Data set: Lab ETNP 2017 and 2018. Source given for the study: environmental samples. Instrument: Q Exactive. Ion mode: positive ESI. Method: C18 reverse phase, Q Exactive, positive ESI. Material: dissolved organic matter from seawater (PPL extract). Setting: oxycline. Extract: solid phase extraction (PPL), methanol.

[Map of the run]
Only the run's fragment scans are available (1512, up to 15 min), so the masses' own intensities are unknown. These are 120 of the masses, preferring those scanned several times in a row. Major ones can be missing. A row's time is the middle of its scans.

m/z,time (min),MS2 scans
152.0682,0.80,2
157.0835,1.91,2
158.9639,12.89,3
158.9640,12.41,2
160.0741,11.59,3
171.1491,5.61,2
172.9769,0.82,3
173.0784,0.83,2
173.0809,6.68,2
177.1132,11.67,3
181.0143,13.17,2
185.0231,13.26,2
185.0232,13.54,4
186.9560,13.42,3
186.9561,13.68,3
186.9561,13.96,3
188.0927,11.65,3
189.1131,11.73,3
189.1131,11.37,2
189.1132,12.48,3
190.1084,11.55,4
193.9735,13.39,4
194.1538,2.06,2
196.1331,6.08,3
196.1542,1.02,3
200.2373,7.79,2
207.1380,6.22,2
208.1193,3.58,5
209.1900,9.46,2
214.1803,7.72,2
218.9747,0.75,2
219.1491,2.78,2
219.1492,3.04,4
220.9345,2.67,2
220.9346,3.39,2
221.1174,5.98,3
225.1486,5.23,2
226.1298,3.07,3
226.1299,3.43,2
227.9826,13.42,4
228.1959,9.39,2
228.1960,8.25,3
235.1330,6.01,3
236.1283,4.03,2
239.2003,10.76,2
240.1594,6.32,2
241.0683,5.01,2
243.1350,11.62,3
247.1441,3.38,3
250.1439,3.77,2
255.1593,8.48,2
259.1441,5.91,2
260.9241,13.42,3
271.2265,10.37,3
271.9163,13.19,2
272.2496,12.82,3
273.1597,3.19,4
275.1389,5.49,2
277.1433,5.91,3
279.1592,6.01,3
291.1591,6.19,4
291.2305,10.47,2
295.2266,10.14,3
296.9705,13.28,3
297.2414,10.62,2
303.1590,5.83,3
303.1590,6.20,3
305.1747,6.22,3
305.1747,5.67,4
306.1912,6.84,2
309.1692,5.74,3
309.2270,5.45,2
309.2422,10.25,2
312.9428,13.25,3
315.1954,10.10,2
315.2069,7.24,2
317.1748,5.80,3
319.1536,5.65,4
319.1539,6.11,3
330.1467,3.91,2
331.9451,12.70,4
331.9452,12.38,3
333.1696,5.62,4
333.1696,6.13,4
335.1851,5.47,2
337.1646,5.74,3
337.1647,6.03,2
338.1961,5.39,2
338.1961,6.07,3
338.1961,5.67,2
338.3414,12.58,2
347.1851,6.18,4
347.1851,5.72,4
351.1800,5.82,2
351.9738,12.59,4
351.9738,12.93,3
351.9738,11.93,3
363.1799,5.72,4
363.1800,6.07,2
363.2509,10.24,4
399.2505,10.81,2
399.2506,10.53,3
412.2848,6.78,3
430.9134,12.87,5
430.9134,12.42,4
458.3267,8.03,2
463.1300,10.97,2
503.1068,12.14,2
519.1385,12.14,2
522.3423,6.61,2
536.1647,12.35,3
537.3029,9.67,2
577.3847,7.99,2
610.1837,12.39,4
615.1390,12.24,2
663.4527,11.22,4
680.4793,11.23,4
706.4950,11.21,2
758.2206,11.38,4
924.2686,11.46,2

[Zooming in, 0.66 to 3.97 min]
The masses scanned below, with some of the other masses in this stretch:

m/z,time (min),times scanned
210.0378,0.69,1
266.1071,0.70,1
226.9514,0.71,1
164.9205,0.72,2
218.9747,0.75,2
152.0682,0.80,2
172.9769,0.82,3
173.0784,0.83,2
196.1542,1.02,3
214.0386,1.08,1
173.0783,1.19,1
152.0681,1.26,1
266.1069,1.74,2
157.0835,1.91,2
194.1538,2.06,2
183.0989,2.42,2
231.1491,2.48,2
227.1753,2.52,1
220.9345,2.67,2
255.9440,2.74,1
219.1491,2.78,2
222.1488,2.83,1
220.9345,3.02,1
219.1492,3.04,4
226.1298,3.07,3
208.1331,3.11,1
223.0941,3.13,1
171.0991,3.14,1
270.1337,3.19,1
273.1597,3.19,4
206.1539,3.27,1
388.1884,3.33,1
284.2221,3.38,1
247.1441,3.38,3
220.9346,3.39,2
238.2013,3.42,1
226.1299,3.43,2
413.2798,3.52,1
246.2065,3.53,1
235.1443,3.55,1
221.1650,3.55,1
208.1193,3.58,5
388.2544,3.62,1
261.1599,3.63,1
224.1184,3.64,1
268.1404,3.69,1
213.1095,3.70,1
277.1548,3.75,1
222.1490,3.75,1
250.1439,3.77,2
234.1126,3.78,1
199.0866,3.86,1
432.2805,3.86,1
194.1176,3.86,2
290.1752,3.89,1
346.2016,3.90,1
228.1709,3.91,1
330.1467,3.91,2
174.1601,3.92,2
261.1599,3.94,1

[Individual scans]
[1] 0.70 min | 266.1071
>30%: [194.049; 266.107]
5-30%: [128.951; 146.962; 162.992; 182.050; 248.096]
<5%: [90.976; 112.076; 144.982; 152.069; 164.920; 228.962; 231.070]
Ion formula probably C11H16N5OS+. The call may need more than this one scan. Confidence 0.70.
Candidates for C11H15N5OS [M+H]+, with the chance of each:
  CSc1nc(NCC=C(C)CO)c2[nH]cnc2n1, p=0.44
  not listed, p=0.56
Assigned peaks:
  266.107 = precursor
  248.096 = C11H14N5S+ (H2O lost)
  231.070 = C11H11N4S+ (H2O + NH3 lost)
  194.049 = C7H8N5S+ (C4H8O lost)
  182.050 = C6H8N5S+ (C5H8O lost)
  112.076 = C6H10NO+

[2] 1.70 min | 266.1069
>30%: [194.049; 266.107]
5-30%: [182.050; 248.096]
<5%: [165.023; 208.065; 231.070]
Likely formula C11H15N5OS ([M+H]+, ion C11H16N5OS+). Confidence 0.74.
Candidates for C11H15N5OS [M+H]+, with the chance of each:
  CSc1nc(NCC=C(C)CO)c2[nH]cnc2n1, p=0.48
  not listed, p=0.52
Assigned peaks:
  266.107 = precursor
  248.096 = C11H14N5S+ (H2O lost)
  231.070 = C11H11N4S+ (H2O + NH3 lost)
  194.049 = C7H8N5S+ (C4H8O lost)
  182.050 = C6H8N5S+ (C5H8O lost)

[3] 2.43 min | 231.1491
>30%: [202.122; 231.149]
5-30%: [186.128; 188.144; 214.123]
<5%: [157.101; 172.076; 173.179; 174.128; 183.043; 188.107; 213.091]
Likely formula C14H18N2O ([M+H]+, ion C14H19N2O+). Confidence 0.93.
Assigned peaks:
  231.149 = precursor
  214.123 = C14H16NO+ (NH3 lost)
  202.122 = C13H16NO+ (CH3N lost)
  188.144 = C13H18N+ (HNCO lost)
  188.107 = C12H14NO+ (C2H5N lost)
  186.128 = C13H16N+ (CH3NO lost)
  174.128 = C12H16N+ (C2H3NO lost)
  172.076 = C11H10NO+ (C3H9N lost)
  157.101 = C12H13+ (C2H6N2O lost)

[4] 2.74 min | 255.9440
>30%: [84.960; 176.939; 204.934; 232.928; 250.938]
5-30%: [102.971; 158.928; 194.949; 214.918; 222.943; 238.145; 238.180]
Likely inorganic or metal-containing ion. Confidence 0.80.

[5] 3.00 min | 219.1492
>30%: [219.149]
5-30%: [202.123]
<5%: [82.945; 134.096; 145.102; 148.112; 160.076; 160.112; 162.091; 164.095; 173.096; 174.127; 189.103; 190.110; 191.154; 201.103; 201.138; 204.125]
Likely formula C13H18N2O ([M+H]+, ion C13H19N2O+). Confidence 0.85.
Assigned peaks:
  219.149 = precursor
  202.123 = C13H16NO+ (NH3 lost)
  201.138 = C13H17N2+ (H2O lost)
  191.154 = C12H19N2+ (CO lost)
  189.103 = C11H13N2O+ (C2H6 lost)
  174.127 = C12H16N+ (CH3NO lost)
  162.091 = C10H12NO+ (C3H7N lost)
  160.076 = C10H10NO+ (C3H9N lost)
  148.112 = C10H14N+ (C3H5NO lost)
  134.096 = C9H12N+ (C4H7NO lost)

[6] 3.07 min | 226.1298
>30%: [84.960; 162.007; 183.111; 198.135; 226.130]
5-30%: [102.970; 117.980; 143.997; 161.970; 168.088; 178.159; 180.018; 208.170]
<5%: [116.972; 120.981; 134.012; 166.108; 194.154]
Likely formula C9H15N5O2 ([M+H]+, ion C9H16N5O2+). Confidence 0.94.
Assigned peaks:
  226.130 = precursor
  198.135 = C8H16N5O+ (CO lost)
  183.111 = C7H13N5O+•
  168.088 = C6H10N5O+ (C3H6O lost)

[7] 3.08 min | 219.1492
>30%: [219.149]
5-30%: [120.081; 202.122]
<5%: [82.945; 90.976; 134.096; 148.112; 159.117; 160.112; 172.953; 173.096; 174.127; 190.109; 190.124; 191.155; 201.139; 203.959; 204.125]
Likely formula C13H18N2O ([M+H]+, ion C13H19N2O+). Confidence 0.74.
Assigned peaks:
  219.149 = precursor
  202.122 = C13H16NO+ (NH3 lost)
  201.139 = C13H17N2+ (H2O lost)
  191.155 = C12H19N2+ (CO lost)
  174.127 = C12H16N+ (CH3NO lost)
  173.096 = C12H13O+ (CH6N2 lost)
  160.112 = C11H14N+ (C2H5NO lost)
  159.117 = C12H15+ (CH4N2O lost)
  148.112 = C10H14N+ (C3H5NO lost)
  134.096 = C9H12N+ (C4H7NO lost)
  120.081 = C8H10N+ (C5H9NO lost)

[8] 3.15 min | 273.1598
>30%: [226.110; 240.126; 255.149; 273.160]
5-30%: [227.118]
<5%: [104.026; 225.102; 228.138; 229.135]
Likely formula C16H20N2O2 ([M+H]+, ion C16H21N2O2+). Confidence 0.96.
Assigned peaks:
  273.160 = precursor
  255.149 = C16H19N2O+ (H2O lost)
  240.126 = C15H16N2O+•
  227.118 = C14H15N2O+ (C2H6O lost)
  226.110 = C14H14N2O+•
  225.102 = C14H13N2O+

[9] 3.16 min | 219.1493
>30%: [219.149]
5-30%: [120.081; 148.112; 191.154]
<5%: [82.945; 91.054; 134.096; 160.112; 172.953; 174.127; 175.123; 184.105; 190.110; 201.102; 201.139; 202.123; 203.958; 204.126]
Likely formula C13H18N2O ([M+H]+, ion C13H19N2O+). Confidence 0.75.
Assigned peaks:
  219.149 = precursor
  202.123 = C13H16NO+ (NH3 lost)
  201.139 = C13H17N2+ (H2O lost)
  191.154 = C12H19N2+ (CO lost)
  190.110 = C11H14N2O+•
  175.123 = C11H15N2+ (C2H4O lost)
  174.127 = C12H16N+ (CH3NO lost)
  160.112 = C11H14N+ (C2H5NO lost)
  148.112 = C10H14N+ (C3H5NO lost)
  134.096 = C9H12N+ (C4H7NO lost)
  120.081 = C8H10N+ (C5H9NO lost)
  91.054 = C7H7+

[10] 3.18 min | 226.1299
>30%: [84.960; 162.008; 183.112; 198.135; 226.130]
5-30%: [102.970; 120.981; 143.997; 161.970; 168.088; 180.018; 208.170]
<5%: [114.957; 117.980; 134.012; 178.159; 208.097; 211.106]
Likely formula C9H15N5O2 ([M+H]+, ion C9H16N5O2+). Confidence 0.94.
Assigned peaks:
  226.130 = precursor
  198.135 = C8H16N5O+ (CO lost)
  183.112 = C7H13N5O+•
  168.088 = C6H10N5O+ (C3H6O lost)

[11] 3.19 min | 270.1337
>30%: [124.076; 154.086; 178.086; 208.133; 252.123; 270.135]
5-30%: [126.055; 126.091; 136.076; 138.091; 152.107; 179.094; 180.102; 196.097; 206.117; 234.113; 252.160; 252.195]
Likely formula C13H19NO5 ([M+H]+, ion C13H20NO5+). Confidence 0.86.
Assigned peaks:
  270.135 = precursor
  252.123 = C13H18NO4+ (H2O lost)
  234.113 = C13H16NO3+ (2 H2O lost)
  208.133 = C12H18NO2+ (CH2O3 lost)
  206.117 = C12H16NO2+ (CH2O2 + H2O lost)
  196.097 = C10H14NO3+ (C3H6O2 lost)
  180.102 = C10H14NO2+ (C3H6O3 lost)
  178.086 = C10H12NO2+ (C3H8O3 lost)
  154.086 = C8H12NO2+
  152.107 = C9H14NO+
  138.091 = C8H12NO+
  136.076 = C8H10NO+
  126.091 = C7H12NO+
  126.055 = C6H8NO2+
  124.076 = C7H10NO+

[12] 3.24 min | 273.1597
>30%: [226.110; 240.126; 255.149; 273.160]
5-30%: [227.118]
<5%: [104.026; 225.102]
Likely formula C16H20N2O2 ([M+H]+, ion C16H21N2O2+). Confidence 0.96.
Assigned peaks:
  273.160 = precursor
  255.149 = C16H19N2O+ (H2O lost)
  240.126 = C15H16N2O+•
  227.118 = C14H15N2O+ (C2H6O lost)
  226.110 = C14H14N2O+•

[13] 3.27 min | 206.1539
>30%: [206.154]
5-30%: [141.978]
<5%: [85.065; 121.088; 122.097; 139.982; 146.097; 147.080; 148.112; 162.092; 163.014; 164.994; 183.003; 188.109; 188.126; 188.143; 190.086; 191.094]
Likely formula C13H19NO ([M+H]+, ion C13H20NO+).

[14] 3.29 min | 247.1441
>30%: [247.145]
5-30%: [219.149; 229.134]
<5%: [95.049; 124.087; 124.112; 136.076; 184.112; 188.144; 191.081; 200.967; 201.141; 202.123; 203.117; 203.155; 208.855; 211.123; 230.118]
Ion formula C14H19N2O2+; adduct and structure open. Confidence 0.99.
Assigned peaks:
  247.145 = precursor
  230.118 = C14H16NO2+ (NH3 lost)
  229.134 = C14H17N2O+ (H2O lost)
  219.149 = C13H19N2O+ (CO lost)
  211.123 = C14H15N2+ (2 H2O lost)
  203.155 = C13H19N2+ (CO2 lost)
  203.117 = C12H15N2O+ (C2H4O lost)
  202.123 = C13H16NO+ (CH3NO lost)
  191.081 = C10H11N2O2+ (C4H8 lost)
  188.144 = C13H18N+ (CHNO2 lost)
  184.112 = C13H14N+ (CH5NO2 lost)
  136.076 = C8H10NO+
  124.112 = C8H14N+
  95.049 = C6H7O+

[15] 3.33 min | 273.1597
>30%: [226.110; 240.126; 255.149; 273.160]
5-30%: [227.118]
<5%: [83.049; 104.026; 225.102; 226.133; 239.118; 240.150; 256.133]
Likely formula C16H20N2O2 ([M+H]+, ion C16H21N2O2+). Confidence 0.96.
Assigned peaks:
  273.160 = precursor
  255.149 = C16H19N2O+ (H2O lost)
  240.126 = C15H16N2O+•
  227.118 = C14H15N2O+ (C2H6O lost)
  226.110 = C14H14N2O+•

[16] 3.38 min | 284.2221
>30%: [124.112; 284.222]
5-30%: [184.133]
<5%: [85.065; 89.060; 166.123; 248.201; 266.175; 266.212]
Ion formula C16H30NO3+; adduct and structure open. Confidence 1.00.
Assigned peaks:
  284.222 = precursor
  266.212 = C16H28NO2+ (H2O lost)
  248.201 = C16H26NO+ (2 H2O lost)
  184.133 = C10H18NO2+
  166.123 = C10H16NO+
  124.112 = C8H14N+
  85.065 = C5H9O+

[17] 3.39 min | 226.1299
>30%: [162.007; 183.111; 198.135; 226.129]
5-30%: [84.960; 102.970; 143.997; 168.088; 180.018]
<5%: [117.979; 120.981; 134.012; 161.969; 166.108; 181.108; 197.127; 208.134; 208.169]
Likely formula C9H15N5O2 ([M+H]+, ion C9H16N5O2+). Confidence 0.94.
Assigned peaks:
  226.129 = precursor
  198.135 = C8H16N5O+ (CO lost)
  183.111 = C7H13N5O+•
  168.088 = C6H10N5O+ (C3H6O lost)

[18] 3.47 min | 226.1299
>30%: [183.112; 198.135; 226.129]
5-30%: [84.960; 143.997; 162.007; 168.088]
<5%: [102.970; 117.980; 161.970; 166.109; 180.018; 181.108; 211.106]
Likely formula C9H15N5O2 ([M+H]+, ion C9H16N5O2+). Confidence 0.94.
Assigned peaks:
  226.129 = precursor
  198.135 = C8H16N5O+ (CO lost)
  183.112 = C7H13N5O+•
  168.088 = C6H10N5O+ (C3H6O lost)

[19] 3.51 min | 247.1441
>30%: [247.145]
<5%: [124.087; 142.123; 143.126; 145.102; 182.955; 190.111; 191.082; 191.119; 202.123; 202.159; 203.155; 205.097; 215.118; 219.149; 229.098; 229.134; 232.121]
Ion formula C14H19N2O2+; adduct and structure open. Confidence 0.98.
Assigned peaks:
  247.145 = precursor
  232.121 = C13H16N2O2+•
  229.134 = C14H17N2O+ (H2O lost)
  219.149 = C13H19N2O+ (CO lost)
  215.118 = C13H15N2O+ (CH4O lost)
  205.097 = C11H13N2O2+ (C3H6 lost)
  203.155 = C13H19N2+ (CO2 lost)
  202.123 = C13H16NO+ (CH3NO lost)
  191.082 = C10H11N2O2+ (C4H8 lost)
  190.111 = C11H14N2O+•
  145.102 = C11H13+
  142.123 = C8H16NO+

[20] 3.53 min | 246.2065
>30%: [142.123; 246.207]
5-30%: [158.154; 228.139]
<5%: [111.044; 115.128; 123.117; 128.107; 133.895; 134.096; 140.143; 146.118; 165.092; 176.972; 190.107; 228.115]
Likely formula C13H27NO3 ([M+H]+, ion C13H28NO3+). Confidence 0.80.
Candidates for C13H27NO3 [M+H]+, with the chance of each:
  CC(C)(O)CON1C(C)(C)CC(O)CC1(C)C, p=0.50
  not listed, p=0.50
Assigned peaks:
  246.207 = precursor
  158.154 = C9H20NO+ (C4H8O2 lost)
  146.118 = C7H16NO2+
  142.123 = C8H16NO+

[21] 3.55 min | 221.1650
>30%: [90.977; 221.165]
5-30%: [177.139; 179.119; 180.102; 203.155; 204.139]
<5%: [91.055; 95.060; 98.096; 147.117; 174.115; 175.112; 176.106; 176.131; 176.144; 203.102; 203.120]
Mass differences fit NH3 to 204.139, H2O to 203.155, C3H6 to 179.119.

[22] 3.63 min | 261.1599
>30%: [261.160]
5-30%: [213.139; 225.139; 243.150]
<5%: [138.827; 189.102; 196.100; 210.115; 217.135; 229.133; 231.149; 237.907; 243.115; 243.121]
Likely formula C15H20N2O2 ([M+H]+, ion C15H21N2O2+). Confidence 0.73.
Assigned peaks:
  261.160 = precursor
  243.150 = C15H19N2O+ (H2O lost)
  231.149 = C14H19N2O+ (CH2O lost)
  229.133 = C14H17N2O+ (CH4O lost)
  225.139 = C15H17N2+ (2 H2O lost)
  213.139 = C14H17N2+ (CH4O2 lost)
  196.100 = C13H12N2+•
  189.102 = C11H13N2O+ (C4H8O lost)

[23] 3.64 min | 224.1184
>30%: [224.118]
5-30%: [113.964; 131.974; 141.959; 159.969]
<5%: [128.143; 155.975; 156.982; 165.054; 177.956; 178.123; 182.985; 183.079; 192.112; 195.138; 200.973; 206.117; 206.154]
No annotation.

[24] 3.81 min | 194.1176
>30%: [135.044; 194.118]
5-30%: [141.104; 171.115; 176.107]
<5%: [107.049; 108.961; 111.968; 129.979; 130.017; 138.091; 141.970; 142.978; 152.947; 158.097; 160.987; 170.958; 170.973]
Likely formula C11H15NO2 ([M+H]+, ion C11H16NO2+). Confidence 0.96.
Candidates for C11H15NO2 [M+H]+, with the chance of each:
  2-phenyl-2-(propylamino)acetic acid, CCCNC(C(=O)O)c1ccccc1, p=0.18
  not listed, p=0.82
Assigned peaks:
  194.118 = precursor
  176.107 = C11H14NO+ (H2O lost)
  138.091 = C8H12NO+ (C3H4O lost)
  135.044 = C8H7O2+ (C3H9N lost)
  107.049 = C7H7O+ (C4H9NO lost)

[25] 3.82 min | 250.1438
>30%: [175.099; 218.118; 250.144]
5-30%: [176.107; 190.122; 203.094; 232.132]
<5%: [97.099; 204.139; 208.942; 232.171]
Ion formula C14H20NO3+; adduct and structure open. Confidence 1.00.
Assigned peaks:
  250.144 = precursor
  232.132 = C14H18NO2+ (H2O lost)
  218.118 = C13H16NO2+ (CH4O lost)
  204.139 = C13H18NO+ (CH2O2 lost)
  203.094 = C12H13NO2+•
  190.122 = C12H16NO+ (C2H4O2 lost)
  176.107 = C11H14NO+ (C3H6O2 lost)
  175.099 = C11H13NO+•

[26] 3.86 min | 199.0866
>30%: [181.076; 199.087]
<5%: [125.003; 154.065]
Likely formula C12H10N2O ([M+H]+, ion C12H11N2O+). Confidence 0.98.
Candidates for C12H10N2O [M+H]+, with the chance of each:
  OCc1nccc2c1[nH]c1ccccc12, p=0.18
  9H-pyrido[3,4-b]indol-3-ylmethanol, OCc1cc2c(cn1)[nH]c1ccccc12, p=0.09
  not listed, p=0.73
Assigned peaks:
  199.087 = precursor
  181.076 = C12H9N2+ (H2O lost)

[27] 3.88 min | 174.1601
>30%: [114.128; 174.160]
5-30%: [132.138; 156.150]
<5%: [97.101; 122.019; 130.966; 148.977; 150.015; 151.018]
Likely formula C8H19N3O ([M+H]+, ion C8H20N3O+). Confidence 0.99.
Candidates for C8H19N3O [M+H]+, with the chance of each:
  2-(6-hydroxyheptyl)guanidine, CC(O)CCCCCN=C(N)N, p=0.09
  2-(3-hydroxyheptyl)guanidine, CCCCC(O)CCN=C(N)N, p=0.08
  not listed, p=0.83
Assigned peaks:
  174.160 = precursor
  156.150 = C8H18N3+ (H2O lost)
  132.138 = C7H18NO+ (CH2N2 lost)
  114.128 = C7H16N+ (CH4N2O lost)
  97.101 = C7H13+ (CH7N3O lost)

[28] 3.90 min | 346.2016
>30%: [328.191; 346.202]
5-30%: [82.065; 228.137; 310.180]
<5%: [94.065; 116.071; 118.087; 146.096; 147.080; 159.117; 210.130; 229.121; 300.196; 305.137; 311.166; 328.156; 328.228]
Ion formula C20H28NO4+; adduct and structure open. Confidence 0.91.
Assigned peaks:
  346.202 = precursor
  328.191 = C20H26NO3+ (H2O lost)
  311.166 = C20H23O3+ (H2O + NH3 lost)
  310.180 = C20H24NO2+ (2 H2O lost)
  300.196 = C19H26NO2+ (CH2O2 lost)
  229.121 = C15H17O2+
  228.137 = C15H18NO+
  159.117 = C12H15+
  147.080 = C10H11O+
  146.096 = C10H12N+
  118.087 = C5H12NO2+
  116.071 = C5H10NO2+
  94.065 = C6H8N+
  82.065 = C5H8N+

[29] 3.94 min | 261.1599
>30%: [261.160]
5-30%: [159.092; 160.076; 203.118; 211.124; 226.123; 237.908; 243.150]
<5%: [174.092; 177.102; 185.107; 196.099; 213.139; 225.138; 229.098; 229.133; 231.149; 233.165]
Ion formula C15H21N2O2+; adduct and structure open. Confidence 0.98. Class: Indoles and derivatives.
Assigned peaks:
  261.160 = precursor
  243.150 = C15H19N2O+ (H2O lost)
  233.165 = C14H21N2O+ (CO lost)
  231.149 = C14H19N2O+ (CH2O lost)
  229.133 = C14H17N2O+ (CH4O lost)
  226.123 = C15H16NO+ (H2O + NH3 lost)
  225.138 = C15H17N2+ (2 H2O lost)
  213.139 = C14H17N2+ (CH4O2 lost)
  211.124 = C14H15N2+
  203.118 = C12H15N2O+ (C3H6O lost)
  196.099 = C13H12N2+•
  185.107 = C12H13N2+ (C3H8O2 lost)
  177.102 = C10H13N2O+ (C5H8O lost)
  174.092 = C11H12NO+ (C4H9NO lost)
  160.076 = C10H10NO+
  159.092 = C10H11N2+

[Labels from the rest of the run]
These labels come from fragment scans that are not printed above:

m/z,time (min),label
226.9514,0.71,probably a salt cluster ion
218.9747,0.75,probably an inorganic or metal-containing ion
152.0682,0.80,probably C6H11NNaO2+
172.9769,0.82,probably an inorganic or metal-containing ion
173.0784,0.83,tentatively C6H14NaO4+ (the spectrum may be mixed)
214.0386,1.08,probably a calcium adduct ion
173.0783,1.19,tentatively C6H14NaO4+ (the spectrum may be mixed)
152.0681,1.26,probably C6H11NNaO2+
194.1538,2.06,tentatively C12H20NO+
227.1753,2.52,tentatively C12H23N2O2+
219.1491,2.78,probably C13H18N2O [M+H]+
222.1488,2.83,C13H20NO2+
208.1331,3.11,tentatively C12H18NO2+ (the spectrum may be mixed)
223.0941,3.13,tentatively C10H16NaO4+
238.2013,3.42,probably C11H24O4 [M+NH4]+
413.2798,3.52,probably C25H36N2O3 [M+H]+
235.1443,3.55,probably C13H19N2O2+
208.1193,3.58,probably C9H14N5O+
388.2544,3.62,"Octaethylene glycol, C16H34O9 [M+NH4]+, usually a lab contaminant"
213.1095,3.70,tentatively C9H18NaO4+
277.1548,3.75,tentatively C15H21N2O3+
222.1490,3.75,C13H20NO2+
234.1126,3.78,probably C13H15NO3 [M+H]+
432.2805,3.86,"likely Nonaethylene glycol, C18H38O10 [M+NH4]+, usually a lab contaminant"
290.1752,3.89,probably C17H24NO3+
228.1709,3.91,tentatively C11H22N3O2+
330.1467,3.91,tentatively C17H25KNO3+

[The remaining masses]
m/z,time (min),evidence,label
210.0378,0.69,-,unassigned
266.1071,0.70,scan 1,tentatively C11H16N5OS+
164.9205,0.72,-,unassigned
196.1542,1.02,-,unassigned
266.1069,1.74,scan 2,probably C11H15N5OS [M+H]+
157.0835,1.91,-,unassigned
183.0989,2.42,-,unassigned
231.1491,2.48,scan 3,probably C14H18N2O [M+H]+
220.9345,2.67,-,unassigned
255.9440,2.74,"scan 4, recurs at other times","probably an inorganic or metal-containing ion (perhaps background, or a peak's tail)"
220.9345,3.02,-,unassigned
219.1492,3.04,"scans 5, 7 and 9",probably C13H18N2O [M+H]+
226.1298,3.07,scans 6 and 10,probably C9H15N5O2 [M+H]+
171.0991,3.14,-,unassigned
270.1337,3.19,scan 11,probably C13H19NO5 [M+H]+
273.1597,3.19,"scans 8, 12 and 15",probably C16H20N2O2 [M+H]+
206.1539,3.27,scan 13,probably C13H19NO [M+H]+
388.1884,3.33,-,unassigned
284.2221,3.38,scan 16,C16H30NO3+
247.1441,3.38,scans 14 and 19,C14H19N2O2+
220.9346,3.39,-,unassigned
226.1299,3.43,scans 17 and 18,probably C9H15N5O2 [M+H]+
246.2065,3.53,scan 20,probably C13H27NO3 [M+H]+
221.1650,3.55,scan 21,unassigned
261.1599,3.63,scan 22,probably C15H20N2O2 [M+H]+
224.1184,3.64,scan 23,unassigned
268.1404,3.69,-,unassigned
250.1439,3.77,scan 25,C14H20NO3+
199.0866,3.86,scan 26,probably C12H10N2O [M+H]+
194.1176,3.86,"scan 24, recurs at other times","probably C11H15NO2 [M+H]+ (perhaps background, or a peak's tail)"
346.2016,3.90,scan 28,C20H28NO4+
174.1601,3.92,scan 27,probably C8H19N3O [M+H]+
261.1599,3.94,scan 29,C15H21N2O2+